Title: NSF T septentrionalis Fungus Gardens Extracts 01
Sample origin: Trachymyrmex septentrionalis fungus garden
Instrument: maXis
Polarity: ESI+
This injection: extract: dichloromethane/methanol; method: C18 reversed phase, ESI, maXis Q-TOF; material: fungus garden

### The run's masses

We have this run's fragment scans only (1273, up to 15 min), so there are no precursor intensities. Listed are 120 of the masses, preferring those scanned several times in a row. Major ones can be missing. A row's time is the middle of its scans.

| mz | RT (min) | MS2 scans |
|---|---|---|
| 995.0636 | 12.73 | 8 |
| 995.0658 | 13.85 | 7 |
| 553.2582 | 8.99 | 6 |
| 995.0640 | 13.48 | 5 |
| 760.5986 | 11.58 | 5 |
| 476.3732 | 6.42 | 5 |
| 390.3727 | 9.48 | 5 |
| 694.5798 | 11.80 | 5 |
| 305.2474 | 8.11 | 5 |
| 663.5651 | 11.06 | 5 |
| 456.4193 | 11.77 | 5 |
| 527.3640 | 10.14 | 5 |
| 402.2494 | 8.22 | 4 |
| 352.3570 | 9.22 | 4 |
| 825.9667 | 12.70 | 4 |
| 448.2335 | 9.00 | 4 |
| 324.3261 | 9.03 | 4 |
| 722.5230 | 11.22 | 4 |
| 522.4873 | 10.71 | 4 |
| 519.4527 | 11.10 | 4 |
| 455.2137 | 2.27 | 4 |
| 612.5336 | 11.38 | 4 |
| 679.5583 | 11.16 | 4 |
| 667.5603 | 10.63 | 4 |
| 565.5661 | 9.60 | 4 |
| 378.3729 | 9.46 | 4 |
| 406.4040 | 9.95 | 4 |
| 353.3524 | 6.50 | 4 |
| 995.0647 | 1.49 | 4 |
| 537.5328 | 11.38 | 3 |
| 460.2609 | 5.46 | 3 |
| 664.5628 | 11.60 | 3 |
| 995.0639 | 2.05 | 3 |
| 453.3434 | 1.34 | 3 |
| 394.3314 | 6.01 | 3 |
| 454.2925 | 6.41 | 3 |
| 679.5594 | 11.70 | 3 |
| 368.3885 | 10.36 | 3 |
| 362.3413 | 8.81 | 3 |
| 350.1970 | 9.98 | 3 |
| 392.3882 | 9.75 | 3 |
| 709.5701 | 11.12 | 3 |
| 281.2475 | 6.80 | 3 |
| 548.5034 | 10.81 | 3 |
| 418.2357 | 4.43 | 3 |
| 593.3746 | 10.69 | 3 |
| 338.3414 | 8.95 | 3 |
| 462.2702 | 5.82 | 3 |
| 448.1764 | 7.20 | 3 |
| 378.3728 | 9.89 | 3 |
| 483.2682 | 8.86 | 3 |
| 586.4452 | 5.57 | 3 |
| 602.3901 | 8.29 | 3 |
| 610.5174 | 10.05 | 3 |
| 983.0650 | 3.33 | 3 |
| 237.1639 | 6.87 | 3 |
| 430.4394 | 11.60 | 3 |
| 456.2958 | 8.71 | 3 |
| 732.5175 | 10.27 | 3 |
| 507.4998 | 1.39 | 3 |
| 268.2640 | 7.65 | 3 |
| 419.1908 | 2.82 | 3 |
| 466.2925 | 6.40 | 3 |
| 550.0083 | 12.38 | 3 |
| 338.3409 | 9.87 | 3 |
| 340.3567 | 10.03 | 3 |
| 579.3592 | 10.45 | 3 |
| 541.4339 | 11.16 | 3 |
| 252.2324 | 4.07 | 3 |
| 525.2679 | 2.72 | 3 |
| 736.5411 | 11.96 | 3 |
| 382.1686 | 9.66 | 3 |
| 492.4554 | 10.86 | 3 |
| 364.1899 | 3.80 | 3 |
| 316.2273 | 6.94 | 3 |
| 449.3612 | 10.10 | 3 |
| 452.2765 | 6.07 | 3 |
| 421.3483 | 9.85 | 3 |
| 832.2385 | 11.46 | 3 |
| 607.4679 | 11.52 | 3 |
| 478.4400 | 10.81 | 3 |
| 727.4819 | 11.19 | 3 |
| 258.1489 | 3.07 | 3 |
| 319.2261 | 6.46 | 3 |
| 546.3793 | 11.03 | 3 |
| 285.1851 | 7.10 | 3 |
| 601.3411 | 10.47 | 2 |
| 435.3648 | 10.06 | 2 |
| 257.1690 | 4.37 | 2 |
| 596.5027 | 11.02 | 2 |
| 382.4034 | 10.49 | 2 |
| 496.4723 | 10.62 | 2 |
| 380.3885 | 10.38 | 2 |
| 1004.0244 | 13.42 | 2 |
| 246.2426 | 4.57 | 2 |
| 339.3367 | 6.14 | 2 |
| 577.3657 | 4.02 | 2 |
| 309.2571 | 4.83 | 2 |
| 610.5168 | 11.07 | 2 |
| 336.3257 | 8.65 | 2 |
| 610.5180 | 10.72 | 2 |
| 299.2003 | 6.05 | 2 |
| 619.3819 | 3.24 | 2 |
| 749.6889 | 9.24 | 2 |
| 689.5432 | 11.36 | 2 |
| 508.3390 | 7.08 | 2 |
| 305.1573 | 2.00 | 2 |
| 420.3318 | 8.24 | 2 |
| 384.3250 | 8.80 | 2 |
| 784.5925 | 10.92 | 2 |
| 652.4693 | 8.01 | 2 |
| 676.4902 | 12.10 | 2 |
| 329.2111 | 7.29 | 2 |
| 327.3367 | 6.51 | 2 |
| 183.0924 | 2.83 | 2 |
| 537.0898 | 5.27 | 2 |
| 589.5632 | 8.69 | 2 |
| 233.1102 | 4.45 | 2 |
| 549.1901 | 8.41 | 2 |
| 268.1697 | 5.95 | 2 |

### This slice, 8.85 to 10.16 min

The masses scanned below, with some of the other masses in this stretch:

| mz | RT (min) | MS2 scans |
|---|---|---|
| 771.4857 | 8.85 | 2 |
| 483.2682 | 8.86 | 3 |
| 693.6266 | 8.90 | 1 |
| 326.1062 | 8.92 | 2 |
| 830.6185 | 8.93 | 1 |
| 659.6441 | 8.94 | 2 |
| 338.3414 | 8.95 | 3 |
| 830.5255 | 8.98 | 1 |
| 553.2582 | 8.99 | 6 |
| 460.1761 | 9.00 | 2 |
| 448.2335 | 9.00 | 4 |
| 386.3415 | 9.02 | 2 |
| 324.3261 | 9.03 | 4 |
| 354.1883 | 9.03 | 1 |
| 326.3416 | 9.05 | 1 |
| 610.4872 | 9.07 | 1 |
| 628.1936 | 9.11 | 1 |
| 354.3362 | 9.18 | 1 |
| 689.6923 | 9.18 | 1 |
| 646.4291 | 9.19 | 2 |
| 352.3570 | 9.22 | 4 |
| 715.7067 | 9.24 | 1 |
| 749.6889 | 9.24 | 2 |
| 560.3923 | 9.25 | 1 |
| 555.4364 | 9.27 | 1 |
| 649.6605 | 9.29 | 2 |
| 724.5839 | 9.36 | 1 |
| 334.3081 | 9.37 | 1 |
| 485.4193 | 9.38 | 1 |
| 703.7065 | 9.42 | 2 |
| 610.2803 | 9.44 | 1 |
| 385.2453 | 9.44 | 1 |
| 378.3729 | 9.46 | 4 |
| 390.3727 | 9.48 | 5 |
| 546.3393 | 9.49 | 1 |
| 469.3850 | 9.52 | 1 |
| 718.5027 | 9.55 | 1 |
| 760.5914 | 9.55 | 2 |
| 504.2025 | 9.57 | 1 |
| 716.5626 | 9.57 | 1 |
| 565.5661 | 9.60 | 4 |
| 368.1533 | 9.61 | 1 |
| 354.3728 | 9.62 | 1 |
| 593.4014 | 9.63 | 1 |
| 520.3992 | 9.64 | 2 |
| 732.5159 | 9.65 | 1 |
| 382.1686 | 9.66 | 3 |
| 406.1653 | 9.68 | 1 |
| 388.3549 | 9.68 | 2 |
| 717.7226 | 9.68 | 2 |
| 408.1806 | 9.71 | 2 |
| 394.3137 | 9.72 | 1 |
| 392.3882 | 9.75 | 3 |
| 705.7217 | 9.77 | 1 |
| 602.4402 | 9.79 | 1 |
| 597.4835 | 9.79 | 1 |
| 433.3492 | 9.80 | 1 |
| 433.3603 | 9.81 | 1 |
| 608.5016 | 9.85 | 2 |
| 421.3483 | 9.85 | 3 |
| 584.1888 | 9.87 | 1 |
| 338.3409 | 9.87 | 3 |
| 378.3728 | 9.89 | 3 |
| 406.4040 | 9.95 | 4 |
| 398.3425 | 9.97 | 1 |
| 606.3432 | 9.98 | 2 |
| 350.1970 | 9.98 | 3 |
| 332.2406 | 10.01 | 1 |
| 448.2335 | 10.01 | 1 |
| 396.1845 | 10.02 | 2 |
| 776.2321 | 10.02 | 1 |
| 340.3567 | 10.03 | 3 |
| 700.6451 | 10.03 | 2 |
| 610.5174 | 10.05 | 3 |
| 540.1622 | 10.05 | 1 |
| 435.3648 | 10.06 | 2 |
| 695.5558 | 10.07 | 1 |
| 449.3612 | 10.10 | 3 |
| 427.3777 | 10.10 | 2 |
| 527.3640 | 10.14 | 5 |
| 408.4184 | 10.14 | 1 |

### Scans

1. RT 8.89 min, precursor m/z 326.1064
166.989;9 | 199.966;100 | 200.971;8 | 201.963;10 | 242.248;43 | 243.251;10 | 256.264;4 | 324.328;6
Best ion formula, uncertain: C16H24NS3+.
Annotated peaks: 199.966 = C7H6NS3+

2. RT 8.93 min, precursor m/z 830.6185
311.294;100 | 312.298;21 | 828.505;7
Best ion formula, uncertain: C42H88NO14+.
Annotated peaks: 311.294 = C20H39O2+

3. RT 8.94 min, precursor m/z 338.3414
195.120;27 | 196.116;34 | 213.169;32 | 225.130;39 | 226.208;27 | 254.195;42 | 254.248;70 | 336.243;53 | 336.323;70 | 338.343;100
The ion is C22H44NO+. A better scan would help confirm this.

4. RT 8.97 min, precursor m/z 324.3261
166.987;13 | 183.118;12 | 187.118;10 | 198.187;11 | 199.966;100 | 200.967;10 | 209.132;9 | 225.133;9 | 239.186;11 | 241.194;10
Best ion formula, uncertain: C21H42NO+. A better scan would help confirm this. Much of the strong signal is not assigned to this ion.

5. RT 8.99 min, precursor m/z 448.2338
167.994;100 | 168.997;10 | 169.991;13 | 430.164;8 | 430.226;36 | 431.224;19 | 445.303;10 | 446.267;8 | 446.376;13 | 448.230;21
Likely formula C25H37NO2S2 ([M+H]+, ion C25H38NO2S2+). A better scan would help confirm this.
Annotated peaks: 448.230 = C25H38NO2S2+ (precursor); 167.994 = C7H6NS2+
Possible structures for C25H37NO2S2 [M+H]+ (probability): CCCCCCC(O)CC=CCCCCCCCC(=O)Sc1nc2ccccc2s1 (in silico): 0.14; other: 0.86

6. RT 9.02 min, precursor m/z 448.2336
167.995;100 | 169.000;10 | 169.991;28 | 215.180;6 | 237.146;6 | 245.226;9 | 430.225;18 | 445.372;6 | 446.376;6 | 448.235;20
Best ion formula, uncertain: C25H38NO2S2+. A better scan would help confirm this.

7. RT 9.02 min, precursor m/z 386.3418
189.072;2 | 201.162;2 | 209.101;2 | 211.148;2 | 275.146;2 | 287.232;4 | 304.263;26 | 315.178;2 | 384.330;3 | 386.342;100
Best ion formula, uncertain: C26H44NO+.
Annotated peaks: 386.342 = C26H44NO+ (precursor); 304.263 = C20H34NO+ (C6H10 lost); 211.148 = C16H19+

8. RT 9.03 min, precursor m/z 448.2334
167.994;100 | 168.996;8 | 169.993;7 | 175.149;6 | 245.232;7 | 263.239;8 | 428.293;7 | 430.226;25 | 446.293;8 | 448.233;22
Best ion formula, uncertain: C25H38NO2S2+. A better scan would help confirm this.

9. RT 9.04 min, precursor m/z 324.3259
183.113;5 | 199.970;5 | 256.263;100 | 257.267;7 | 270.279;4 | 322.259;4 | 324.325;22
Likely formula C21H41NO ([M+H]+, ion C21H42NO+).
Annotated peaks: 324.325 = C21H42NO+ (precursor); 270.279 = C17H36NO+ (C4H6 lost); 256.263 = C16H34NO+ (C5H8 lost)
Possible structures for C21H41NO [M+H]+ (probability): N-cyclopentylhexadecanamide, CCCCCCCCCCCCCCCC(=O)NC1CCCC1: 0.32; other: 0.68

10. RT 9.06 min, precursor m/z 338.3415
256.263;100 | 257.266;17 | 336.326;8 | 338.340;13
[M+H]+ of C22H43NO; probably N-cyclohexylhexadecanamide, CCCCCCCCCCCCCCCC(=O)NC1CCCCC1 or a near isomer. Class: Fatty Acyls.
Annotated peaks: 338.340 = C22H44NO+ (precursor); 256.263 = C16H34NO+ (C6H10 lost)

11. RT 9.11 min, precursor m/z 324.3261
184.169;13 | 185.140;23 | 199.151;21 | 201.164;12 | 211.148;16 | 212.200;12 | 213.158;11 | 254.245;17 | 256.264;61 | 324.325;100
Best ion formula, uncertain: C21H42NO+.

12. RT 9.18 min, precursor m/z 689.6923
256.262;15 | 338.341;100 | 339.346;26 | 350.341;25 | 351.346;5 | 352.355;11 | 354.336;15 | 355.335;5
Ranked ion formulas (unconfirmed): C45H89N2O2+, score 0.28. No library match.

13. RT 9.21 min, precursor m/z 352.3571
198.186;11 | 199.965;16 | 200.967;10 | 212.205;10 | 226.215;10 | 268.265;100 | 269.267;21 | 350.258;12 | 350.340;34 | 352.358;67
Best ion formula, uncertain: C23H46NO+. A better scan would help confirm this.

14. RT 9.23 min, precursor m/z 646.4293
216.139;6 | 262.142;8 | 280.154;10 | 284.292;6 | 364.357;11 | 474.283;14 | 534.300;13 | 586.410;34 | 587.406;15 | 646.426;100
Best ion formula, uncertain: C35H61NNaO8+.
Annotated peaks: 646.426 = C35H61NNaO8+ (precursor); 474.283 = C25H41NNaO6+; 364.357 = C24H46NO+; 280.154 = C15H22NO4+; 262.142 = C13H21NNaO3+; 216.139 = C14H18NO+

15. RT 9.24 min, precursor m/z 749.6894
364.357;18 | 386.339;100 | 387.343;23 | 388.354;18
Best ion formula, uncertain: C48H90N2NaO2+.
Annotated peaks: 388.354 = C24H47NNaO+; 386.339 = C24H45NNaO+; 364.357 = C24H46NO+

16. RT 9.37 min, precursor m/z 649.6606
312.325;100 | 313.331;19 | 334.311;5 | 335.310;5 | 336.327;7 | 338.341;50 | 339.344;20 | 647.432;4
Best ion formula, uncertain: C42H85N2O2+. Class: Fatty Acyls.
Annotated peaks: 338.341 = C22H44NO+; 336.327 = C22H42NO+; 334.311 = C22H40NO+; 312.325 = C20H42NO+

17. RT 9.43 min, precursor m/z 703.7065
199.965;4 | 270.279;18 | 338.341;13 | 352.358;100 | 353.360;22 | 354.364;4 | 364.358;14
Possibly a dimer of the ion at 352.358. Ranked ion formulas (unconfirmed): C46H91N2O2+, score 0.54. If right, neutral C46H90N2O2, [M+H]+. Under C46H91N2O2+: fragments: 364.358 C24H46NO+, 352.358 C23H46NO+, 338.341 C22H44NO+, 270.279 C17H36NO+. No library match.

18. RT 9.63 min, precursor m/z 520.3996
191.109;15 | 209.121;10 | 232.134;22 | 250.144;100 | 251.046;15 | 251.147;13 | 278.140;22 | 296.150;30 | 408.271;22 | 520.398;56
Best ion formula, uncertain: C31H54NO5+. A better scan would help confirm this.
Annotated peaks: 520.398 = C31H54NO5+ (precursor); 296.150 = C15H22NO5+; 278.140 = C15H20NO4+; 250.144 = C14H20NO3+

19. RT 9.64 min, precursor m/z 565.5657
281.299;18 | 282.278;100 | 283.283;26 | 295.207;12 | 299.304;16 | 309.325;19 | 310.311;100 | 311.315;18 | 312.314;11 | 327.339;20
Likely formula C36H72N2O2 ([M+H]+, ion C36H73N2O2+).
Annotated peaks: 310.311 = C20H40NO+; 309.325 = C20H41N2+; 299.304 = C18H39N2O+; 282.278 = C18H36NO+
Possible structures for C36H72N2O2 [M+H]+ (probability): N-[2-(hexadecanoylamino)ethyl]octadecanamide, CCCCCCCCCCCCCCCCCC(=O)NCCNC(=O)CCCCCCCCCCCCCCC: 0.20; N-[4-(hexadecanoylamino)butyl]hexadecanamide, CCCCCCCCCCCCCCCC(=O)NCCCCNC(=O)CCCCCCCCCCCCCCC: 0.10; other: 0.70

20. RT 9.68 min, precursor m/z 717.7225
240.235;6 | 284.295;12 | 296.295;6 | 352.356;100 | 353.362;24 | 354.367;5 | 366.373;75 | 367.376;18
Ranked ion formulas (unconfirmed): C47H93N2O2+, score 0.67. Under C47H93N2O2+: assigned product ions: 366.373 C24H48NO+, 352.356 C23H46NO+, 296.295 C19H38NO+, 284.295 C18H38NO+. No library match.

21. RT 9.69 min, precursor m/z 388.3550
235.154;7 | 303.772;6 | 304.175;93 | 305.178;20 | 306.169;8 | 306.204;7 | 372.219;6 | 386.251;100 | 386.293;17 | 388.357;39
Best ion formula, uncertain: C26H46NO+. A better scan would help confirm this. Much of the strong signal is not assigned to this ion.

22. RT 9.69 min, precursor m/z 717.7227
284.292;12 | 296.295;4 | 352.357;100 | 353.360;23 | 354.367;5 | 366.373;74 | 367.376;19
Ranked ion formulas (unconfirmed): C47H93N2O2+, score 0.48. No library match.

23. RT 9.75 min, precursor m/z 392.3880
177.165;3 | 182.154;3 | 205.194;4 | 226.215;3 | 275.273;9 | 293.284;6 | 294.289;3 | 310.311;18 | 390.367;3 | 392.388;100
Likely formula C26H49NO ([M+H]+, ion C26H50NO+).
Annotated peaks: 392.388 = C26H50NO+ (precursor); 310.311 = C20H40NO+ (C6H10 lost); 293.284 = C20H37O+ (C6H13N lost); 275.273 = C20H35+; 205.194 = C15H25+; 182.154 = C11H20NO+

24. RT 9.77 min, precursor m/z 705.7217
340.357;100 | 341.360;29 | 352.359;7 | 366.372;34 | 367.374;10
Ranked ion formulas (unconfirmed): C46H93N2O2+, score 0.34. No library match.

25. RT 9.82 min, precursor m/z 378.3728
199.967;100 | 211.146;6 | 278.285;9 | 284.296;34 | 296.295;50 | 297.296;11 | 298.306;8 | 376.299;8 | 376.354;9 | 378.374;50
Best ion formula, uncertain: C25H48NO+.

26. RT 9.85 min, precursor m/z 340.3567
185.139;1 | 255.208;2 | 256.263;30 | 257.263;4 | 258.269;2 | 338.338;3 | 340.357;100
The ion is C22H46NO+. A better scan would help confirm this.
Annotated peaks: 340.357 = C22H46NO+ (precursor); 256.263 = C16H34NO+ (C6H12 lost)

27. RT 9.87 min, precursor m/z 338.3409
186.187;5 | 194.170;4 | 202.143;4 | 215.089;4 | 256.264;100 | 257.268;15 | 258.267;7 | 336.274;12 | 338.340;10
Likely formula C22H43NO ([M+H]+, ion C22H44NO+).
Annotated peaks: 338.340 = C22H44NO+ (precursor); 256.264 = C16H34NO+ (C6H10 lost)

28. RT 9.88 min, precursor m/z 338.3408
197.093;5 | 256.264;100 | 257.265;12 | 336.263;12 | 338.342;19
[M+H]+ of C22H43NO; a weak lead is N-cyclohexylhexadecanamide, CCCCCCCCCCCCCCCC(=O)NC1CCCCC1 or something close to it. A better scan would help confirm this.
Annotated peaks: 338.342 = C22H44NO+ (precursor); 256.264 = C16H34NO+ (C6H10 lost)

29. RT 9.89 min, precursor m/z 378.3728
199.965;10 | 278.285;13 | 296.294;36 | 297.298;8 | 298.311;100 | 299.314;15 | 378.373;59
Best ion formula, uncertain: C25H48NO+.
Annotated peaks: 378.373 = C25H48NO+ (precursor); 298.311 = C19H40NO+ (C6H8 lost); 296.294 = C19H38NO+ (C6H10 lost); 278.285 = C19H36N+
Possible structures for C25H47NO [M+H]+ (probability): N-cyclohexyl-N-methyloctadec-9-enamide, CCCCCCCCC=CCCCCCCCC(=O)N(C)C1CCCCC1: 0.13; other: 0.87

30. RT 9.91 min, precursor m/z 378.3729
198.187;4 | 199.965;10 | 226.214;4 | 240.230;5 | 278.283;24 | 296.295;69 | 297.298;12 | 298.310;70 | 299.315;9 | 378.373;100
Best ion formula, uncertain: C25H48NO+.
Annotated peaks: 378.373 = C25H48NO+ (precursor); 298.310 = C19H40NO+ (C6H8 lost); 296.295 = C19H38NO+ (C6H10 lost); 278.283 = C19H36N+
Possible structures for C25H47NO [M+H]+ (probability): N-cyclohexyl-N-methyloctadec-9-enamide, CCCCCCCCC=CCCCCCCCC(=O)N(C)C1CCCCC1: 0.13; other: 0.87

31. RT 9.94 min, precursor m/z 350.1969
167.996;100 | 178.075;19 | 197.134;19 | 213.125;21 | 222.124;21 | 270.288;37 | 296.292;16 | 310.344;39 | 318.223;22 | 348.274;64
The ion is C20H32NS2+. A better scan would help confirm this. Much of the strong signal is not assigned to this ion.

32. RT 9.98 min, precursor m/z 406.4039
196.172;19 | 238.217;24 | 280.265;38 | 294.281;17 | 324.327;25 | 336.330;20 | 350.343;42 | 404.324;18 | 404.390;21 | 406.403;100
Best ion formula, uncertain: C27H52NO+.

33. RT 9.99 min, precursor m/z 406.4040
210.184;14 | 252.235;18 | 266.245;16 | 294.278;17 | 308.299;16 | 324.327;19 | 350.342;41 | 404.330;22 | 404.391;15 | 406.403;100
Best ion formula, uncertain: C27H52NO+.

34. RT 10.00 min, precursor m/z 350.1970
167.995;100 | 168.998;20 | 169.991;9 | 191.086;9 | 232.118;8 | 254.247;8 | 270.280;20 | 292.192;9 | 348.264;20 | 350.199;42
Best ion formula, uncertain: C20H32NS2+. A better scan would help confirm this. Much of the strong signal is not assigned to this ion.

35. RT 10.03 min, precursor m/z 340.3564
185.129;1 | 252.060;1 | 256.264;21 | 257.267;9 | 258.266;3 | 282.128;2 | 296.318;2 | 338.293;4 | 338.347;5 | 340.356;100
Best ion formula, uncertain: C22H46NO+. A better scan would help confirm this.

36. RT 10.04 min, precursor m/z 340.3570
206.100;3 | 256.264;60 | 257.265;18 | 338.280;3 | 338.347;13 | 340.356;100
Best ion formula, uncertain: C22H46NO+. A better scan would help confirm this.
Annotated peaks: 340.356 = C22H46NO+ (precursor); 256.264 = C16H34NO+ (C6H12 lost)
Possible structures for C22H45NO [M+H]+ (probability): N-hexylhexadecanamide, CCCCCCCCCCCCCCCC(=O)NCCCCCC: 0.12; other: 0.88

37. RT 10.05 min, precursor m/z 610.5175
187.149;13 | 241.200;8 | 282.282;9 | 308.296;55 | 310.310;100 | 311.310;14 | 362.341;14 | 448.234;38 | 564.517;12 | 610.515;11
Best ion formula, uncertain: C40H68NO3+.
Annotated peaks: 610.515 = C40H68NO3+ (precursor); 362.341 = C24H44NO+; 310.310 = C20H40NO+; 308.296 = C20H38NO+; 187.149 = C14H19+

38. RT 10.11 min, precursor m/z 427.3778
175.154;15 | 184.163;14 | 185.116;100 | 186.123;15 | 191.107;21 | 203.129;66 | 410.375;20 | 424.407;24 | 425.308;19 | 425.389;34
Likely formula C26H50O4 ([M+H]+, ion C26H51O4+).

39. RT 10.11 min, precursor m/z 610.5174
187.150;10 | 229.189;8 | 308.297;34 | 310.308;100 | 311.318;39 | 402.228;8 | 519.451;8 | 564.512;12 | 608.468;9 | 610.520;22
Best ion formula, uncertain: C40H68NO3+.

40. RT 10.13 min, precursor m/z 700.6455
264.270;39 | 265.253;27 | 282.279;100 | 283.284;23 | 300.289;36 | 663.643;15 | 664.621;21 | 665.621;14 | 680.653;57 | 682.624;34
Likely formula C42H85NO6 ([M+H]+, ion C42H86NO6+).
Annotated peaks: 664.621 = C42H82NO4+ (2 H2O lost); 300.289 = C18H38NO2+; 282.279 = C18H36NO+; 265.253 = C18H33O+; 264.270 = C18H34N+

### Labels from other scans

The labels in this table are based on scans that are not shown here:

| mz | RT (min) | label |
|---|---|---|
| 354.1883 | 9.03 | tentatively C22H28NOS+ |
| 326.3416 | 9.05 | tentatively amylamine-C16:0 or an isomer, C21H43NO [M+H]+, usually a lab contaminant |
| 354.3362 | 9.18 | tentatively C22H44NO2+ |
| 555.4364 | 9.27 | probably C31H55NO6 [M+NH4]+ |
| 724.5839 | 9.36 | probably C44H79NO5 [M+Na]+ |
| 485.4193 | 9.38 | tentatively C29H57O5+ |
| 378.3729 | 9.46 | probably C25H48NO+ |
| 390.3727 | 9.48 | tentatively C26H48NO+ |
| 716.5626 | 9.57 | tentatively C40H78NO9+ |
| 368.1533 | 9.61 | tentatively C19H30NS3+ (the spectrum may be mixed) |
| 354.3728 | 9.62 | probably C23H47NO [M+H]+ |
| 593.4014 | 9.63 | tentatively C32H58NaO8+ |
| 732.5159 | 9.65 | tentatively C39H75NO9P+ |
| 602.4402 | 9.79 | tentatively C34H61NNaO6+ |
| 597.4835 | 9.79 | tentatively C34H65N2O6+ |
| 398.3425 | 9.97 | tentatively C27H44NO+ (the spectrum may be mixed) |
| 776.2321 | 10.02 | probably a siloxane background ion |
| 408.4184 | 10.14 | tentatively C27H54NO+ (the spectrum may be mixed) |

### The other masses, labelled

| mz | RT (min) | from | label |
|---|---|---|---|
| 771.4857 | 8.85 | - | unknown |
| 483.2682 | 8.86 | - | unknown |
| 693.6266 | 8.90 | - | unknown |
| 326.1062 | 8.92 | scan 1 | tentatively C16H24NS3+ |
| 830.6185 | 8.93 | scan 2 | tentatively C42H88NO14+ |
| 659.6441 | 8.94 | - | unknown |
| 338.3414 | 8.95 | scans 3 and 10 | likely N-cyclohexylhexadecanamide or an isomer, C22H43NO [M+H]+, usually a lab contaminant |
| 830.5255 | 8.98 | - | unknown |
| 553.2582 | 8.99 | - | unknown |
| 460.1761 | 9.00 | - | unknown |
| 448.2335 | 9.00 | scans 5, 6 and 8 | probably C25H37NO2S2 [M+H]+ |
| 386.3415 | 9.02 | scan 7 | tentatively C26H44NO+ |
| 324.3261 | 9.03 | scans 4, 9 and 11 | probably C21H41NO [M+H]+ |
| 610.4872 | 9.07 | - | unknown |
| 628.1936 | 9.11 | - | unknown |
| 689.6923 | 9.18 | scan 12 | unknown |
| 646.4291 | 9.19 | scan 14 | tentatively C35H61NNaO8+ |
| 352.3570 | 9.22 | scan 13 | tentatively C23H46NO+ |
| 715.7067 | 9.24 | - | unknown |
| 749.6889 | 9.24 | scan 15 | tentatively C48H90N2NaO2+ |
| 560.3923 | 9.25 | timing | probably [M+Na]+ of the molecule that gives 555.4364 (C31H55NO6) |
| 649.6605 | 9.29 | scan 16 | tentatively C42H85N2O2+ |
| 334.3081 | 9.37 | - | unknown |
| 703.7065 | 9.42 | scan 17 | unknown |
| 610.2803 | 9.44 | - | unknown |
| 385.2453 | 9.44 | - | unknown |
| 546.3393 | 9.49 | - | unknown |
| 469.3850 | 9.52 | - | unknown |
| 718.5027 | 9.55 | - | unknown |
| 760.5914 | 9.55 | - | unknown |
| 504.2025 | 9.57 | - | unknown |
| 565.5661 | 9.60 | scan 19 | probably C36H72N2O2 [M+H]+ |
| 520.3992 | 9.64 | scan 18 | tentatively C31H54NO5+ |
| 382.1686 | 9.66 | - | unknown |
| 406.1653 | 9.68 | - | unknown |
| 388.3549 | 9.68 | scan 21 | tentatively C26H46NO+ (the spectrum may be mixed) |
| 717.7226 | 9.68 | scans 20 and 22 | unknown |
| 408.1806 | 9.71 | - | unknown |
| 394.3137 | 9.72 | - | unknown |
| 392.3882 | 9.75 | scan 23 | probably C26H49NO [M+H]+ |
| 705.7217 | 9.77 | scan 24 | unknown |
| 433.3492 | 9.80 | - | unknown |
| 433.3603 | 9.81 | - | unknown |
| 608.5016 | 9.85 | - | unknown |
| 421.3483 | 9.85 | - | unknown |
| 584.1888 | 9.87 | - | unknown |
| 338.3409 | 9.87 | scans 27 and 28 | tentatively N-cyclohexylhexadecanamide or an isomer, C22H43NO [M+H]+, usually a lab contaminant |
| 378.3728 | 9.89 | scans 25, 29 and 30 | tentatively C25H48NO+ |
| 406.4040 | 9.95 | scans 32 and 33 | tentatively C27H52NO+ |
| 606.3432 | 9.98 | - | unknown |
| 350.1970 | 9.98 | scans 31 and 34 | probably C20H32NS2+ (the spectrum may be mixed) |
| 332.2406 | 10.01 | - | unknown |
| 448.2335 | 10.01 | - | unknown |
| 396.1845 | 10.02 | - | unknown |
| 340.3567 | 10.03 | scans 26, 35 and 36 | probably C22H46NO+ |
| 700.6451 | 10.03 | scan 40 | probably C42H85NO6 [M+H]+ |
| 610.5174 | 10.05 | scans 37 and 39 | tentatively C40H68NO3+ |
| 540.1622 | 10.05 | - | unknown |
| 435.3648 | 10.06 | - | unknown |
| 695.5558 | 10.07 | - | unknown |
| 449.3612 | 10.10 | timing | probably [M+Na]+ of the molecule that gives 427.3777 (C26H50O4) |
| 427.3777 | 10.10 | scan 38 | probably C26H50O4 [M+H]+ |
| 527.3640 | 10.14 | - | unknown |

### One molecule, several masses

- At 9.27 min, 2 masses probably come from one molecule, C31H55NO6: 555.4364 [M+NH4]+ and 560.3923 [M+Na]+.
- At 10.10 min, 2 masses probably come from one molecule, C26H50O4: 427.3777 [M+H]+ and 449.3612 [M+Na]+.